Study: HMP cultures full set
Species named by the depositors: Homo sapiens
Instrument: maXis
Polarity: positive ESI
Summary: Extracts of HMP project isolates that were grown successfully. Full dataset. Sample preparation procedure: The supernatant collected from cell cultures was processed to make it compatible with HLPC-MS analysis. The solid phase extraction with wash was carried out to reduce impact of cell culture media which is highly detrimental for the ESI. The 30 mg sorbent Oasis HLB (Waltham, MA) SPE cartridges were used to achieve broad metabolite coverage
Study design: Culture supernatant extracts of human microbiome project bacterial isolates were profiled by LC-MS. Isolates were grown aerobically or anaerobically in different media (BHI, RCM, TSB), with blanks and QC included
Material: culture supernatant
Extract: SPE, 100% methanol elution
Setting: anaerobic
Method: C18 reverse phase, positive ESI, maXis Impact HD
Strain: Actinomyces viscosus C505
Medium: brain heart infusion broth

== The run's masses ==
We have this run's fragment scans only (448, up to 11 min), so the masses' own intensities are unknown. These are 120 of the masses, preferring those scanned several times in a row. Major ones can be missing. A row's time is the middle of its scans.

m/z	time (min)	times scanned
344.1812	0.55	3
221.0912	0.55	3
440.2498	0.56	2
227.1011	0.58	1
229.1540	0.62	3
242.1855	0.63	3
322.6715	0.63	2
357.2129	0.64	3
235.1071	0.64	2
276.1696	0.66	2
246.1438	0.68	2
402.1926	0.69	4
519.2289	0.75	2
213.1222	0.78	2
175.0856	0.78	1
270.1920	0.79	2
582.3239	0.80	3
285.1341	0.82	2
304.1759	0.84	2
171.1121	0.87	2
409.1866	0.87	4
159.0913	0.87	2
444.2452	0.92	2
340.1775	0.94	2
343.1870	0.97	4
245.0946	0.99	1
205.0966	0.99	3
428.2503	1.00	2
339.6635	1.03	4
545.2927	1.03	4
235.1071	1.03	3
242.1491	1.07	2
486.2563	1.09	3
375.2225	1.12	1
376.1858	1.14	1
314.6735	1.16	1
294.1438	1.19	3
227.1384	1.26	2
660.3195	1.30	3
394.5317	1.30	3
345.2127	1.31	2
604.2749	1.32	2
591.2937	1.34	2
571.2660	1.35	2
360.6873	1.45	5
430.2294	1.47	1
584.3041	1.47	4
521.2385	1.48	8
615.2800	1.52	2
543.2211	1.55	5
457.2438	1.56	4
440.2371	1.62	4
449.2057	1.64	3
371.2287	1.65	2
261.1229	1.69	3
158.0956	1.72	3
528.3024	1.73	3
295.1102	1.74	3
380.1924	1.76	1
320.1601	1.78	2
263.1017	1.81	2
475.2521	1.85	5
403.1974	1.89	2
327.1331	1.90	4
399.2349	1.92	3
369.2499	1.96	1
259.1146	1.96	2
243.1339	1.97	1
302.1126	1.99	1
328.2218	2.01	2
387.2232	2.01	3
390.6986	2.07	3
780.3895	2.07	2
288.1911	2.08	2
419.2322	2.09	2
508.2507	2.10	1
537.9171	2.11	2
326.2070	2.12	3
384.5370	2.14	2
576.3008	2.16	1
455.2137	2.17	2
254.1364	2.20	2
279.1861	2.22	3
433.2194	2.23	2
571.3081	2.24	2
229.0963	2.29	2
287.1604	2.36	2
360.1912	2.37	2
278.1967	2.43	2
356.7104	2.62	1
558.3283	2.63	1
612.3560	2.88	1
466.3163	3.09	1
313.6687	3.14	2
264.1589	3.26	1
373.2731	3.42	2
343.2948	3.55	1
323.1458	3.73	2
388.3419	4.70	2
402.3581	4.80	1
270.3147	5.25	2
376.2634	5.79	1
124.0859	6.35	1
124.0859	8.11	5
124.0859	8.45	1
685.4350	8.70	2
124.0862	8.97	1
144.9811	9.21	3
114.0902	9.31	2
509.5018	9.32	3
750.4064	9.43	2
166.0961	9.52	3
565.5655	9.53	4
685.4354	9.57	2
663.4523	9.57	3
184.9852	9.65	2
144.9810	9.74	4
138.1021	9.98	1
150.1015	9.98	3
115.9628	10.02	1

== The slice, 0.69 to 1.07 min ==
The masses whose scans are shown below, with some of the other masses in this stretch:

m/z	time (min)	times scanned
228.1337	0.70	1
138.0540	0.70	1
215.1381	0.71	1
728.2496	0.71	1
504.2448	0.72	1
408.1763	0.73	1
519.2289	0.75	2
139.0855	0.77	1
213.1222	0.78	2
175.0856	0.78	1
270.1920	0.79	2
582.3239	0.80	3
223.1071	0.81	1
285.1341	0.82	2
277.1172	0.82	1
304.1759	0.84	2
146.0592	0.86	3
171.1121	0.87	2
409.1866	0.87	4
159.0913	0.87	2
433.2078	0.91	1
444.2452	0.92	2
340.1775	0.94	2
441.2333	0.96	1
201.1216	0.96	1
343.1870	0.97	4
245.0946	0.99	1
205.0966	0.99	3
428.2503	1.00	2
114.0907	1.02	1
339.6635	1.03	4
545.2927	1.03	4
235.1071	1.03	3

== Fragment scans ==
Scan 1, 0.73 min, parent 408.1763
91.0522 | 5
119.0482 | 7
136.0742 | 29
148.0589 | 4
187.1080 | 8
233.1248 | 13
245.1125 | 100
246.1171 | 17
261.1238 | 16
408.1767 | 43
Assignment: [M+H]+ of C19H25N3O7; probably Tyr-Pro-Glu, NC(Cc1ccc(O)cc1)C(=O)N1CCCC1C(=O)NC(CCC(=O)O)C(=O)O or a near isomer.
Fragment ions:
  408.1767 = C19H26N3O7+ precursor
  261.1238 = C14H17N2O3+
  245.1125 = C10H17N2O5+
  187.1080 = C8H15N2O3+
  136.0742 = C8H10NO+
  119.0482 = C8H7O+

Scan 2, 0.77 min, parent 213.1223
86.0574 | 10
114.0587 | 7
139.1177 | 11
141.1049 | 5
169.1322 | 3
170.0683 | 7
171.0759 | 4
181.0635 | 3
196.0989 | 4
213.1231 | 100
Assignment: Composition C10H17N2O3+; not identified further. This scan alone may not settle the call.

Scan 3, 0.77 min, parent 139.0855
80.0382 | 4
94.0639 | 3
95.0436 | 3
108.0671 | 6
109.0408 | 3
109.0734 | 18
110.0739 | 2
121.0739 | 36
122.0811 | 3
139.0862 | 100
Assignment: Tentative composition C7H11N2O+. This scan alone may not settle the call.

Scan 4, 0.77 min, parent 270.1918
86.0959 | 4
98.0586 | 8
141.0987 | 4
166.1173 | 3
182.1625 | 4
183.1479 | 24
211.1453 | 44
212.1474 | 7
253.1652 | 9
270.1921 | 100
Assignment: Composition C12H24N5O2+; not identified further. This scan alone may not settle the call.

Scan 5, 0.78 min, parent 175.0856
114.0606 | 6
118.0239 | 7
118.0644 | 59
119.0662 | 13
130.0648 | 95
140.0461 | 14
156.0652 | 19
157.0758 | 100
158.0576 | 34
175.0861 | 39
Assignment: C10H11N2O+; most likely C10H10N2O as [M+H]+. No structure assigned. This scan alone may not settle the call.
Possible structures for C10H10N2O [M+H]+ (probability):
  2-amino-1-(1H-indol-3-yl)ethanone, NCC(=O)c1c[nH]c2ccccc12: 0.28
  other: 0.72
Fragment ions:
  175.0861 = C10H11N2O+ precursor
  157.0758 = C10H9N2+ loss of H2O
  130.0648 = C9H8N+ loss of CH3NO
  118.0644 = C8H8N+ loss of C2H3NO

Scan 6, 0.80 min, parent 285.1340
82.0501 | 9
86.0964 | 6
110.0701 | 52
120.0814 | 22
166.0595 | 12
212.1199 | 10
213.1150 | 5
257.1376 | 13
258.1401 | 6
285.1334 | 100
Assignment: Tentatively CYCLO(-HIS-PHE), O=C1NC(Cc2cnc[nH]2)C(=O)NC1Cc1ccccc1 or a related isomer (C15H16N4O2, [M+H]+).
Fragment ions:
  285.1334 = C15H17N4O2+ precursor
  257.1376 = C14H17N4O+ loss of CO
  166.0595 = C7H8N3O2+
  110.0701 = C5H8N3+
  86.0964 = C5H12N+

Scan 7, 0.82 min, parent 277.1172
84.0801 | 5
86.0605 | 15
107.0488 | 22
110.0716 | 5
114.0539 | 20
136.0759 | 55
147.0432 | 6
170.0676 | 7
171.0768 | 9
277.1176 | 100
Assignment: Tentatively cyclo(3-Hydroxy-Pro-Tyr), O=C1NC(Cc2ccc(O)cc2)C(=O)N2CC(O)CC12 or a related isomer (C14H16N2O4, [M+H]+).
Fragment ions:
  277.1176 = C14H17N2O4+ precursor
  171.0768 = C7H11N2O3+
  170.0676 = C7H10N2O3+•
  147.0432 = C9H7O2+
  136.0759 = C8H10NO+
  114.0539 = C5H8NO2+
  107.0488 = C7H7O+
  86.0605 = C4H8NO+
  84.0801 = C5H10N+

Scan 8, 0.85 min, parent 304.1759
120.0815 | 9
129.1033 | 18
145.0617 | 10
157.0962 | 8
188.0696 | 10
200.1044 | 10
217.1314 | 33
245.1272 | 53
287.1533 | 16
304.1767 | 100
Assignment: Tentative composition C15H22N5O2+.
Possible structures for C15H21N5O2 [M+H]+ (probability):
  N=C(N)NCCCC1NC(=O)C(Cc2ccccc2)NC1=O: 0.38
  other: 0.62
Fragment ions:
  304.1767 = C15H22N5O2+ precursor
  245.1272 = C14H17N2O2+ loss of CH5N3
  200.1044 = C11H12N4+•
  188.0696 = C11H10NO2+
  157.0962 = C7H13N2O2+

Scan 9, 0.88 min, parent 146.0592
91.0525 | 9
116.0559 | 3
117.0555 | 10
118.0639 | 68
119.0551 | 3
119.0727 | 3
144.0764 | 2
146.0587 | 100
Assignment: Composition C9H8NO+; not identified further. This scan alone may not settle the call.
Fragment ions:
  146.0587 = C9H8NO+ precursor
  118.0639 = C8H8N+ loss of CO

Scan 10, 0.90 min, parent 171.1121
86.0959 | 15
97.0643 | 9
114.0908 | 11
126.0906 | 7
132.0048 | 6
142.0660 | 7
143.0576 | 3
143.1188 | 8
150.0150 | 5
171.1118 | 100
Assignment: C8H15N2O2+; most likely C8H14N2O2 as [M+H]+. No structure assigned.

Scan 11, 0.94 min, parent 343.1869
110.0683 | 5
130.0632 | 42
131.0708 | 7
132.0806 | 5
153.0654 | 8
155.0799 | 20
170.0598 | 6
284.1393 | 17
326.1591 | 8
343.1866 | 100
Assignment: C17H23N6O2+; most likely C17H22N6O2 as [M+H]+. No structure assigned.
Possible structures for C17H22N6O2 [M+H]+ (probability):
  NC(N)=NCCCC1NC(=O)C(Cc2c[nH]c3ccccc23)NC1=O: 0.55
  other: 0.45
Fragment ions:
  343.1866 = C17H23N6O2+ precursor
  326.1591 = C17H20N5O2+ loss of NH3
  284.1393 = C16H18N3O2+ loss of CH5N3
  170.0598 = C11H8NO+
  153.0654 = C7H9N2O2+
  132.0806 = C9H10N+

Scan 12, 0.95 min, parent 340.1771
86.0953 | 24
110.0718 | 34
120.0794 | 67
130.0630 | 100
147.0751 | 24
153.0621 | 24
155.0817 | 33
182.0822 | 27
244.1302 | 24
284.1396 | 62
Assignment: Tentative composition C18H22N5O2+. This scan alone may not settle the call.
Fragment ions:
  284.1396 = C16H18N3O2+ loss of C2H4N2
  244.1302 = C13H16N4O+•
  182.0822 = C12H10N2+•
  155.0817 = C7H11N2O2+
  110.0718 = C5H8N3+
  86.0953 = C5H12N+

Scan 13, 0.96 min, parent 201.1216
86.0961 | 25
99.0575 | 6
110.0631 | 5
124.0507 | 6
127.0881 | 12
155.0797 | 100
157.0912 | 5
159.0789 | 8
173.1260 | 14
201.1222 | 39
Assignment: Composition C9H17N2O3+; not identified further. This scan alone may not settle the call. Some main peaks are unassigned, so the spectrum may be mixed.

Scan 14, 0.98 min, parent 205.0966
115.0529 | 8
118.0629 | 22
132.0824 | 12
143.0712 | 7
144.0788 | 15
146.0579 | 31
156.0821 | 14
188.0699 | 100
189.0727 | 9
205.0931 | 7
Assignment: C11H13N2O2+; most likely C11H12N2O2 as [M+H]+. No structure assigned. This scan alone may not settle the call.
Possible structures for C11H12N2O2 [M+H]+ (probability):
  Tryptophan, NC(Cc1c[nH]c2ccccc12)C(=O)O: 0.32
  other: 0.68
Fragment ions:
  188.0699 = C11H10NO2+ loss of NH3
  115.0529 = C9H7+ loss of C2H6N2O2

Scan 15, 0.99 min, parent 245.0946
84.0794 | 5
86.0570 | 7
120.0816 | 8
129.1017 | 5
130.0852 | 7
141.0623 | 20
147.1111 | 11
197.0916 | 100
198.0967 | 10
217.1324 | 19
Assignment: Tentatively CSCCC1NC(=O)C2CC(O)CN2C1=O or a related isomer (C10H16N2O3S, [M+H]+).
Fragment ions:
  197.0916 = C9H13N2O3+ loss of CH4S
  130.0852 = C6H12NO2+
  129.1017 = C6H13N2O+
  84.0794 = C5H10N+

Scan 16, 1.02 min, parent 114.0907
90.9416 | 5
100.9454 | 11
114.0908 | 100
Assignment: Composition C6H12NO+; not identified further. This scan alone may not settle the call.

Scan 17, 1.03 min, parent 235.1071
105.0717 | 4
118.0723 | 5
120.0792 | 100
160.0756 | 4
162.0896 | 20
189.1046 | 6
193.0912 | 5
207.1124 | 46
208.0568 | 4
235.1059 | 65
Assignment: Tentatively CYCLO(-PHE-SER), O=C1NC(Cc2ccccc2)C(=O)NC1CO or a related isomer (C12H14N2O3, [M+H]+). Class: Carboxylic acids and derivatives.
Fragment ions:
  235.1059 = C12H15N2O3+ precursor
  207.1124 = C11H15N2O2+ loss of CO
  162.0896 = C10H12NO+ loss of C2H3NO2
  160.0756 = C10H10NO+ loss of C2H5NO2

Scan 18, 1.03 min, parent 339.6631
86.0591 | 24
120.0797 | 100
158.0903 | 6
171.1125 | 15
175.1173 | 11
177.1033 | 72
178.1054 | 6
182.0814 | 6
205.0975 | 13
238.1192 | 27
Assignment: Fragments with one fitting formula: 86.0591 C4H8NO+. No formula scored well. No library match.

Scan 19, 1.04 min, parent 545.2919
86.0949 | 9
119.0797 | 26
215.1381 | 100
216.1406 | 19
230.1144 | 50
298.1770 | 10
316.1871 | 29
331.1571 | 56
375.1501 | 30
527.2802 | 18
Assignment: C23H41N6O9+; most likely C23H40N6O9 as [M+H]+. No structure assigned.
Possible structures for C23H40N6O9 [M+H]+ (probability):
  CC(C)C(NC(=O)C1CCCN1C(=O)C(NC(=O)C(CCC(N)=O)NC(=O)C(N)C(C)O)C(C)O)C(=O)O (in silico): 0.12
  other: 0.88
Fragment ions:
  527.2802 = C23H39N6O8+ loss of H2O
  375.1501 = C14H23N4O8+
  331.1571 = C8H23N6O8+
  215.1381 = C10H19N2O3+
  86.0949 = C5H12N+

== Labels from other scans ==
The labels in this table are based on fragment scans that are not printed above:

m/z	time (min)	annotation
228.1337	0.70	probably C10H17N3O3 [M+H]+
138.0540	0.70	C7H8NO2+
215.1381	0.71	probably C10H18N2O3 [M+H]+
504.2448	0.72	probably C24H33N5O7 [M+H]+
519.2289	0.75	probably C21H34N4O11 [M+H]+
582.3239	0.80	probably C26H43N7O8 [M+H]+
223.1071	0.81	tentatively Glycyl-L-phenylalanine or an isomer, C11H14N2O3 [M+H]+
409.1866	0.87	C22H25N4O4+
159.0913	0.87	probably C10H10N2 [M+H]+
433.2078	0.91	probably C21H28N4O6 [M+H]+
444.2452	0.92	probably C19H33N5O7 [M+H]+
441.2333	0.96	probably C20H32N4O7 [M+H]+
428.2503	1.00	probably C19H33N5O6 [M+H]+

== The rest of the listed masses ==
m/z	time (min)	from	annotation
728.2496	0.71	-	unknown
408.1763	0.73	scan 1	likely Tyr-Pro-Glu or an isomer, C19H25N3O7 [M+H]+
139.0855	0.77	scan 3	tentatively C7H11N2O+
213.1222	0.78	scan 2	probably C10H17N2O3+
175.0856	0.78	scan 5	probably C10H10N2O [M+H]+
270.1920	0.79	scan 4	probably C12H24N5O2+
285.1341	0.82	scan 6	tentatively CYCLO(-HIS-PHE) or an isomer, C15H16N4O2 [M+H]+
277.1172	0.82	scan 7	tentatively cyclo(3-Hydroxy-Pro-Tyr) or an isomer, C14H16N2O4 [M+H]+
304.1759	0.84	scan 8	tentatively C15H22N5O2+
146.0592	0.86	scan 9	probably C9H8NO+
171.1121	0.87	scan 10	probably C8H14N2O2 [M+H]+
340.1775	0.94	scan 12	tentatively C18H22N5O2+
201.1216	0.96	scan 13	probably C9H17N2O3+ (the spectrum may be mixed)
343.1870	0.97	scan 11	probably C17H22N6O2 [M+H]+
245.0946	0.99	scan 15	tentatively CSCCC1NC(=O)C2CC(O)CN2C1=O or an isomer, C10H16N2O3S [M+H]+
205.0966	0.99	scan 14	probably C11H12N2O2 [M+H]+
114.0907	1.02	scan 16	probably C6H12NO+
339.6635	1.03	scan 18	unknown
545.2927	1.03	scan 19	probably C23H40N6O9 [M+H]+
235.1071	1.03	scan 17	tentatively CYCLO(-PHE-SER) or an isomer, C12H14N2O3 [M+H]+